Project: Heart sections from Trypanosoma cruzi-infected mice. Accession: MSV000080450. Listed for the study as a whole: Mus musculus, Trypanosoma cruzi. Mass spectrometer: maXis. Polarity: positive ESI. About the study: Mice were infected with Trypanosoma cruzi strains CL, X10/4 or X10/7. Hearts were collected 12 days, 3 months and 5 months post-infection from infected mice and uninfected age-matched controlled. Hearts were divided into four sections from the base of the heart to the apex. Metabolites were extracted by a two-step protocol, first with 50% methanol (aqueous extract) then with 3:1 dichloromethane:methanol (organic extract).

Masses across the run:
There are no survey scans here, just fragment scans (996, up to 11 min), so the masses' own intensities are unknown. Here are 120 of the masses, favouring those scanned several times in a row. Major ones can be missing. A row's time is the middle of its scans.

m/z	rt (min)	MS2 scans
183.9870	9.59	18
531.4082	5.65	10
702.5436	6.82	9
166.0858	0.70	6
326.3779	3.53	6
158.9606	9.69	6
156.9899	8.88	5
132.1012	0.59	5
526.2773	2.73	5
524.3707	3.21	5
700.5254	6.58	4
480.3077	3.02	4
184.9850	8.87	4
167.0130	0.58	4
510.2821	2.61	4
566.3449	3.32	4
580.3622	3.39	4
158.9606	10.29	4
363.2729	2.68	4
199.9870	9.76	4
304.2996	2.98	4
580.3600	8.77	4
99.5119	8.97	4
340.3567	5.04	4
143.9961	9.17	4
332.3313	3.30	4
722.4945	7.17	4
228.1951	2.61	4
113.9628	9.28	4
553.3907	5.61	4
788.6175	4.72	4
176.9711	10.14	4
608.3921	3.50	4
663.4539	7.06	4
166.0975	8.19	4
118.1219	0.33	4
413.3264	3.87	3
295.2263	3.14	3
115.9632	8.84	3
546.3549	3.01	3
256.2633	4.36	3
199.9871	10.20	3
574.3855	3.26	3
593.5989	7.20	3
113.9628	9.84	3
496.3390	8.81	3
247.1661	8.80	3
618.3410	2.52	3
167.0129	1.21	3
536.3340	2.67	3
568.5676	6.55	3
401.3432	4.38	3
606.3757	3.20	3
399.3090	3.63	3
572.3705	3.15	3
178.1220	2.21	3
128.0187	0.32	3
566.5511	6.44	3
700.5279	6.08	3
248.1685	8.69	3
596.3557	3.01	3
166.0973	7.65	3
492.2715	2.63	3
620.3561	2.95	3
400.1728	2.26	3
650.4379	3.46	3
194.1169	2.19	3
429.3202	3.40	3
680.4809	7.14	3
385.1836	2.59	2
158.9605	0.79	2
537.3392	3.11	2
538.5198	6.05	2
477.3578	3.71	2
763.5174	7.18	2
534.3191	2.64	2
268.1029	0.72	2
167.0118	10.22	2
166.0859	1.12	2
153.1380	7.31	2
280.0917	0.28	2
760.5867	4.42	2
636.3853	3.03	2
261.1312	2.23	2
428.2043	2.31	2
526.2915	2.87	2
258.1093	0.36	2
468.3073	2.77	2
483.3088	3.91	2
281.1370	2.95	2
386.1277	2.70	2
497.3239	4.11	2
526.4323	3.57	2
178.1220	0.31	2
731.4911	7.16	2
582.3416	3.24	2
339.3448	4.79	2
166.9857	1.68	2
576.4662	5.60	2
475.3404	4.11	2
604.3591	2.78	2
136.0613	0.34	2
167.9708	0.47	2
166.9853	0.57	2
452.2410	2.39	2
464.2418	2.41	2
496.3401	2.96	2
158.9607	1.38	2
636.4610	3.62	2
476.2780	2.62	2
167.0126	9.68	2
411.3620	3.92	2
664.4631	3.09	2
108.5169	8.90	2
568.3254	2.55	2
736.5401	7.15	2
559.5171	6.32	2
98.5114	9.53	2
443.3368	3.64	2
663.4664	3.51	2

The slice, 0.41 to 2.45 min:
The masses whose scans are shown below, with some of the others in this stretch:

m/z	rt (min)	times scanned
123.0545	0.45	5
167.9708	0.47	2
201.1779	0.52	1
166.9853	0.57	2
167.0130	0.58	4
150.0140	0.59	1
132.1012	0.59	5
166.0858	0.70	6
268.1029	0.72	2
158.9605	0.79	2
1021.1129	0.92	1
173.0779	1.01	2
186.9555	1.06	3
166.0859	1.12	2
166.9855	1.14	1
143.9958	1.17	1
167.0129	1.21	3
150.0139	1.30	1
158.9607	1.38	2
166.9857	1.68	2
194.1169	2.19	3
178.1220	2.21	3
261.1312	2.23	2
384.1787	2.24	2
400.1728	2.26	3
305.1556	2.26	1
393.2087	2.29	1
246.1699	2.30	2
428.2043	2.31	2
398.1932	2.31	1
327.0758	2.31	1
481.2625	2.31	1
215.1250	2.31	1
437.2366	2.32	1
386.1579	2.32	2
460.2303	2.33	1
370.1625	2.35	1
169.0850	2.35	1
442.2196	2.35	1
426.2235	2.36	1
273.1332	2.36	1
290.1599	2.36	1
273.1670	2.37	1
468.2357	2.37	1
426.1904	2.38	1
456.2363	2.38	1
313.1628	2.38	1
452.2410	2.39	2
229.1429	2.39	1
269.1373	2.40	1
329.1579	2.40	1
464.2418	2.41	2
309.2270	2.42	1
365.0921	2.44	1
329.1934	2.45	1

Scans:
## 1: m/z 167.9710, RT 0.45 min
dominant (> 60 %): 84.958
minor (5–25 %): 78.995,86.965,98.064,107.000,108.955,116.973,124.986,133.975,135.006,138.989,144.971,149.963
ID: Likely inorganic or metal-containing ion. This scan alone may not settle the call.

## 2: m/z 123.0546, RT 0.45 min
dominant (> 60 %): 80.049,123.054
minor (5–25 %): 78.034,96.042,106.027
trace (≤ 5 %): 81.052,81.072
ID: Tentatively Nicotinamide, NC(=O)c1cccnc1 (C6H6N2O, [M+H]+). Class: Pyridines and derivatives.
Fragment ions:
- 78.034 = C5H4N+ (loss of CH3NO)
- 80.049 = C5H6N+ (loss of HNCO)
- 96.042 = C5H6NO+ (loss of HCN)
- 106.027 = C6H4NO+ (loss of NH3)
- 123.054 = precursor
Candidates for C6H6N2O [M+H]+, with the chance of each:
- Nicotinamide, NC(=O)c1cccnc1 (0.64)
- none of these (0.36)

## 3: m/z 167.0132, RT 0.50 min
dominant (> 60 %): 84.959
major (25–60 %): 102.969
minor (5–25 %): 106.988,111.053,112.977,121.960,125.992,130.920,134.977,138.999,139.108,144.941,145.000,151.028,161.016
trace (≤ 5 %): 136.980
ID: Probably not a sample metabolite as such: calcium adduct ion, CaC5H7N2O2+. This scan alone may not settle the call.

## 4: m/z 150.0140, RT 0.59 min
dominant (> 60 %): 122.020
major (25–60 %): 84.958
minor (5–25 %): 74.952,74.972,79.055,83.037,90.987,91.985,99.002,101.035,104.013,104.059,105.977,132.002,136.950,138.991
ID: Neutral losses: H2O to 132.002.

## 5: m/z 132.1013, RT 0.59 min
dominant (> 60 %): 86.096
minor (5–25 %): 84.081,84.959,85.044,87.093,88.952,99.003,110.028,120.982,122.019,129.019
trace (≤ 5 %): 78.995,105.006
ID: Likely formula C6H13NO2 ([M+H]+, ion C6H14NO2+). Class: Carboxylic acids and derivatives. This scan alone may not settle the call.
Fragment ions:
- 84.081 = C5H10N+ (loss of CH4O2)
- 86.096 = C5H12N+ (loss of CH2O2)
Candidates for C6H13NO2 [M+H]+, with the chance of each:
- Leucine, CC(C)CC(N)C(=O)O (0.47)
- none of these (0.53)

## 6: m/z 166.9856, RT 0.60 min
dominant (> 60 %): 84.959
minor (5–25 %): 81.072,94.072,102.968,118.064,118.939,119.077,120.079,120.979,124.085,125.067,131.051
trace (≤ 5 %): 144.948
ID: Likely inorganic or metal-containing ion. This scan alone may not settle the call.

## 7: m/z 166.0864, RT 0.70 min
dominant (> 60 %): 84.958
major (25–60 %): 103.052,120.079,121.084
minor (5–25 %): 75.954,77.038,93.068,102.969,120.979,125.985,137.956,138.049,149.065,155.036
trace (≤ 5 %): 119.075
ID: Ion formula C9H12NO2+; adduct and structure open. This scan alone may not settle the call. Some main peaks are unassigned, so the spectrum may be mixed.

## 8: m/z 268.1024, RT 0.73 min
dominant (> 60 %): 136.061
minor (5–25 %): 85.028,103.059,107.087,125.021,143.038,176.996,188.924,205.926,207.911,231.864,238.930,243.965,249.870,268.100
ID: [M+H]+ of C10H13N5O4; a weak lead is Adenosine, Nc1ncnc2c1ncn2C1OC(CO)C(O)C1O or something close to it. Class: Purine nucleosides. This scan alone may not settle the call.
Fragment ions:
- 85.028 = C4H5O2+
- 125.021 = C6H5O3+
- 136.061 = C5H6N5+
- 268.100 = precursor
Candidates for C10H13N5O4 [M+H]+, with the chance of each:
- Adenosine, Nc1ncnc2c1ncn2C1OC(CO)C(O)C1O (0.24)
- none of these (0.76)

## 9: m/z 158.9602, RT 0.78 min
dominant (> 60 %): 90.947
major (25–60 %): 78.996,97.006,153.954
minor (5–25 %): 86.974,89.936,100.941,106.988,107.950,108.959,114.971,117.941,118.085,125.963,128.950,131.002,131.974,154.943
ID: Likely inorganic or metal-containing ion.

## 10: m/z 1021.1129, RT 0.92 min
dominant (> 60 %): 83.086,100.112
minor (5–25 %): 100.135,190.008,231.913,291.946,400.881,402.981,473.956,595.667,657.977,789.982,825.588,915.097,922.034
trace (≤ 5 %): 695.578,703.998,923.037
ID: Low-mass fragments fit 100.112 C6H14N+, 83.086 C6H11+.

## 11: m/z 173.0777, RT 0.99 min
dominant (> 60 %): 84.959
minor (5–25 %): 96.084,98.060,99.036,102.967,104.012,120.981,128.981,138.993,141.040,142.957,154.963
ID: Likely inorganic or metal-containing ion. This scan alone may not settle the call.

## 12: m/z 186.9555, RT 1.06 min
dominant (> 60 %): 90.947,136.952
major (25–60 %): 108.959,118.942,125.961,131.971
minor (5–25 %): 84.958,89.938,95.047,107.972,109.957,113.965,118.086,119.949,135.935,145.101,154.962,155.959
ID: Likely inorganic or metal-containing ion.

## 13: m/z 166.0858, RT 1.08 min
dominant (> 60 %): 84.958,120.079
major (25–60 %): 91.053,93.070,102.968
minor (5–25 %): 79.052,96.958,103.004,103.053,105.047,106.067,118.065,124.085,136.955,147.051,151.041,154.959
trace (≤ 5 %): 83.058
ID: Ion formula C9H12NO2+; adduct and structure open. Some main peaks are unassigned, so the spectrum may be mixed.

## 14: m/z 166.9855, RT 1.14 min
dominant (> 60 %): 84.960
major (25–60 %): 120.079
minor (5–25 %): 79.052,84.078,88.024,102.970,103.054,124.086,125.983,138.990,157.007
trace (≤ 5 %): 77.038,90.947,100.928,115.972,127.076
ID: Likely inorganic or metal-containing ion. This scan alone may not settle the call.

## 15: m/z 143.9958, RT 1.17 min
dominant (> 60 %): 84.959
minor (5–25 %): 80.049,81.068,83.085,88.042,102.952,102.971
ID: Likely inorganic or metal-containing ion. This scan alone may not settle the call.

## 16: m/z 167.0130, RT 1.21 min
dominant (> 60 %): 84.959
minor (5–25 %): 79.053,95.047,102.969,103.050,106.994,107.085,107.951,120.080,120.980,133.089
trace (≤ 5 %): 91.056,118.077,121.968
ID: Likely inorganic or metal-containing ion.

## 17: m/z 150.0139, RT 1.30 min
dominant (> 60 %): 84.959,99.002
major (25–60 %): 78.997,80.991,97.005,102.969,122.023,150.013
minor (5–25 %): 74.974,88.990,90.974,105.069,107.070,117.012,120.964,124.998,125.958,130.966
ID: Likely inorganic or metal-containing ion. This scan alone may not settle the call.

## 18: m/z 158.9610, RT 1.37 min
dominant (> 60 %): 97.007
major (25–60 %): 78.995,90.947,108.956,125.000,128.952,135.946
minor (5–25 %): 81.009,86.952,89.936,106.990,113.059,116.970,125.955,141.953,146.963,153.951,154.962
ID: Likely inorganic or metal-containing ion. This scan alone may not settle the call.

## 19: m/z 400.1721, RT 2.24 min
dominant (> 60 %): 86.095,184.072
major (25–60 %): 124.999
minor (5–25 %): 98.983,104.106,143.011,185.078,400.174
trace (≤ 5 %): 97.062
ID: Tentatively the lipid LPC 7:1;O2 (C15H30NO9P, [M+H]+).
Fragment ions:
- 86.095 = C5H12N+
- 98.983 = H4O4P+
- 104.106 = C5H14NO+
- 400.174 = precursor

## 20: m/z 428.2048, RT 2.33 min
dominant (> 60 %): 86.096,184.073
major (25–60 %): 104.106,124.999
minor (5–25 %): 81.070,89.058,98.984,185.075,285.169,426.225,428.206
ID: Likely the lipid LPC 9:1;O2 (C17H34NO9P, [M+H]+).
Fragment ions:
- 81.070 = C6H9+
- 86.096 = C5H12N+
- 89.058 = C4H9O2+
- 98.984 = H4O4P+
- 104.106 = C5H14NO+
- 285.169 = C15H25O5+
- 428.206 = precursor

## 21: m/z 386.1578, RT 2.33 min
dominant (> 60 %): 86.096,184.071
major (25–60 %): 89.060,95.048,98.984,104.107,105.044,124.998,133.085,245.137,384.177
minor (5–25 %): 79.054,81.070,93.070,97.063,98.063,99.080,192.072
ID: Neutral losses: C2H8NO4P to 245.137. Low-mass fragments fit 104.107 C5H14NO+, 93.070 C7H9+, 89.060 C4H9O2+, 86.096 C5H12N+, 81.070 C6H9+.

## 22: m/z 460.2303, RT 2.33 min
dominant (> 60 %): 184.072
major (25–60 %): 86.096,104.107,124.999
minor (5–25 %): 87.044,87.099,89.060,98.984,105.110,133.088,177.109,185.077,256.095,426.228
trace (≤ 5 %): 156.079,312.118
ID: Ion formula C18H39NO10P+; adduct and structure open. This ion alone may not settle the call.
Fragment ions:
- 86.096 = C5H12N+
- 87.044 = C4H7O2+
- 89.060 = C4H9O2+
- 98.984 = H4O4P+
- 104.107 = C5H14NO+
- 156.079 = C11H10N+
- 177.109 = C8H17O4+
- 256.095 = C8H19NO6P+
- 312.118 = C11H23NO7P+

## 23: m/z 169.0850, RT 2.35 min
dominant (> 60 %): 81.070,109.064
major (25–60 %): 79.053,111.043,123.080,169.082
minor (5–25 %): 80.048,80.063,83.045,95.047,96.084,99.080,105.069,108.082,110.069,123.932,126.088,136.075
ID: Ion formula C9H13O3+; adduct and structure open.
Fragment ions:
- 79.053 = C6H7+ (loss of C3H6O3)
- 81.070 = C6H9+ (loss of C3H4O3)
- 99.080 = C6H11O+ (loss of C3H2O2)
- 105.069 = C8H9+ (loss of CH2O2 + H2O)
- 109.064 = C7H9O+ (loss of C2H4O2)
- 111.043 = C6H7O2+ (loss of C3H6O)
- 123.080 = C8H11O+ (loss of CH2O2)

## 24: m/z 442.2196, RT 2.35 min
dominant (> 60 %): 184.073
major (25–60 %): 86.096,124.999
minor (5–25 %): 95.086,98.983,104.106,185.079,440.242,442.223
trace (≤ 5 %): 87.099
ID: Likely formula C18H36NO9P ([M+H]+, ion C18H37NO9P+). Class: Glycerophospholipids.
Fragment ions:
- 86.096 = C5H12N+
- 98.983 = H4O4P+
- 104.106 = C5H14NO+

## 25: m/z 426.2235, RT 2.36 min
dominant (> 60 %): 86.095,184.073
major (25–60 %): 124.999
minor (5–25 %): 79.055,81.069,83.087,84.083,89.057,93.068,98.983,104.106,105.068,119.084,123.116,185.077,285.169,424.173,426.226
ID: Ion formula probably C18H37NO8P+. Class: Glycerophospholipids.
Fragment ions:
- 79.055 = C6H7+
- 81.069 = C6H9+
- 86.095 = C5H12N+
- 93.068 = C7H9+
- 98.983 = H4O4P+
- 104.106 = C5H14NO+
- 105.068 = C8H9+
- 119.084 = C9H11+
- 123.116 = C9H15+
- 285.169 = C15H25O5+
Candidates for C18H36NO8P [M+H]+, with the chance of each:
- PC(5:0/5:0), CCCCC(=O)OCC(COP(=O)([O-])OCC[N+](C)(C)C)OC(=O)CCCC (0.38)
- CCCCCC(=O)OCC(COP(=O)([O-])OCC[N+](C)(C)C)OC(=O)CCC (0.03)
- none of these (0.59)

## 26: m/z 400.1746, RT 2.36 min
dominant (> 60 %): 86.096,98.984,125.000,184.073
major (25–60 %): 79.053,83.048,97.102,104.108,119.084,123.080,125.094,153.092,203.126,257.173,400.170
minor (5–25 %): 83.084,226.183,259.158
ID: Ion formula probably C15H31NO9P+. This scan alone may not settle the call.
Fragment ions:
- 79.053 = C6H7+
- 83.048 = C5H7O+
- 83.084 = C6H11+
- 86.096 = C5H12N+
- 98.984 = H4O4P+
- 104.108 = C5H14NO+
- 119.084 = C9H11+
- 123.080 = C8H11O+
- 125.094 = C8H13O+
- 203.126 = C10H19O4+
- 257.173 = C14H25O4+
- 400.170 = precursor

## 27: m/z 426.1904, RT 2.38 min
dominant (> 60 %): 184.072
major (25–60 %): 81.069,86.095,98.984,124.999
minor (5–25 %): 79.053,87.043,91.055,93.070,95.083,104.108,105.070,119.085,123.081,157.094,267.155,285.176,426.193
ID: Low-mass fragments fit 105.070 C8H9+, 93.070 C7H9+, 87.043 C4H7O2+, 86.095 C5H12N+.

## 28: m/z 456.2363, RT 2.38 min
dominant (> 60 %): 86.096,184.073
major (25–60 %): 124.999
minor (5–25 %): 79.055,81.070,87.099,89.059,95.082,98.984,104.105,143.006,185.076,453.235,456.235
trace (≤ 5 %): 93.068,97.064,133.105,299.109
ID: Ion formula probably C19H39NO9P+. Class: Glycerophospholipids.
Fragment ions:
- 79.055 = C6H7+
- 81.070 = C6H9+
- 86.096 = C5H12N+
- 89.059 = C4H9O2+
- 93.068 = C7H9+
- 97.064 = C6H9O+
- 98.984 = H4O4P+
- 104.105 = C5H14NO+
- 456.235 = precursor

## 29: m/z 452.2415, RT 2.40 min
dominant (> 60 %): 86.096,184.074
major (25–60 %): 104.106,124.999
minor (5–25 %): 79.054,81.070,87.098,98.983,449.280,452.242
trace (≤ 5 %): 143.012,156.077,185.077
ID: Likely formula C20H38NO8P ([M+H]+, ion C20H39NO8P+). Class: Glycerophospholipids.
Fragment ions:
- 79.054 = C6H7+
- 81.070 = C6H9+
- 86.096 = C5H12N+
- 98.983 = H4O4P+
- 104.106 = C5H14NO+
- 156.077 = C4H15NO3P+
- 452.242 = precursor

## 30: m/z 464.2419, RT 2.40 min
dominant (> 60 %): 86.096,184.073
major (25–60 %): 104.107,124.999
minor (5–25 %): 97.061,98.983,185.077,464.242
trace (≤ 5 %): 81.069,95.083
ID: Low-mass fragments fit 104.107 C5H14NO+, 86.096 C5H12N+.

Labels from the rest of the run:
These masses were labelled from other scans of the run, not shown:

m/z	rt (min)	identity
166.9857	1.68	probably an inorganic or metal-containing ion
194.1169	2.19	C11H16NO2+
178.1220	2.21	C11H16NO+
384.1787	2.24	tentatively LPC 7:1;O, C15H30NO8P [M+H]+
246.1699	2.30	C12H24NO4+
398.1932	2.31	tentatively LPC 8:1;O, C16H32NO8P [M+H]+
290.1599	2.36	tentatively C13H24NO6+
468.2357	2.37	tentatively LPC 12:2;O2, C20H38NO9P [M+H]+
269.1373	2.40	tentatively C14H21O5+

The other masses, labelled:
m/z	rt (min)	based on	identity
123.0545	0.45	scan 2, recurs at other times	tentatively Nicotinamide, C6H6N2O [M+H]+ (perhaps background, or a peak's tail)
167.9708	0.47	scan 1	probably an inorganic or metal-containing ion
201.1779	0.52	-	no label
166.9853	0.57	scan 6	probably an inorganic or metal-containing ion
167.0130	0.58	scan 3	probably a calcium adduct ion
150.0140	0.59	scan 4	no label
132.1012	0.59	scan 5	probably C6H13NO2 [M+H]+
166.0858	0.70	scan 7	probably C9H12NO2+ (the spectrum may be mixed)
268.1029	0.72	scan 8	tentatively Adenosine or an isomer, C10H13N5O4 [M+H]+
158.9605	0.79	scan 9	probably an inorganic or metal-containing ion
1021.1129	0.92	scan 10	no label
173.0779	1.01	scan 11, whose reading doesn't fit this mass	no label
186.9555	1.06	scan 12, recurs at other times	probably an inorganic or metal-containing ion (perhaps background, or a peak's tail)
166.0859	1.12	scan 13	probably C9H12NO2+ (the spectrum may be mixed)
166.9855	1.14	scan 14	probably an inorganic or metal-containing ion
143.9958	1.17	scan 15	probably an inorganic or metal-containing ion
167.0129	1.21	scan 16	probably an inorganic or metal-containing ion
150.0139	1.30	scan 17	probably an inorganic or metal-containing ion
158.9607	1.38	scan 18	probably an inorganic or metal-containing ion
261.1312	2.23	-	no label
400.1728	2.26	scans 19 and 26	tentatively LPC 7:1;O2, C15H30NO9P [M+H]+
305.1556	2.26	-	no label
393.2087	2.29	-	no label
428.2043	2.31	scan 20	likely LPC 9:1;O2, C17H34NO9P [M+H]+
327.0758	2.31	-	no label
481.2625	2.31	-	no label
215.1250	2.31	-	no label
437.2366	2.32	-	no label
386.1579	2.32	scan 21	no label
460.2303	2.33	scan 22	probably C18H39NO10P+
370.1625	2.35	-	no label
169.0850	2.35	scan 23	C9H13O3+
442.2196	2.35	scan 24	probably C18H36NO9P [M+H]+
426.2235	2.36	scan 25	tentatively C18H37NO8P+
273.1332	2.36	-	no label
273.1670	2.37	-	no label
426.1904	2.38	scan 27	no label
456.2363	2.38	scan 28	tentatively C19H39NO9P+
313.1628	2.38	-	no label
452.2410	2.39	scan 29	probably C20H38NO8P [M+H]+
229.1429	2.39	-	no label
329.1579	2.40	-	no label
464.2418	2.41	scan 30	no label
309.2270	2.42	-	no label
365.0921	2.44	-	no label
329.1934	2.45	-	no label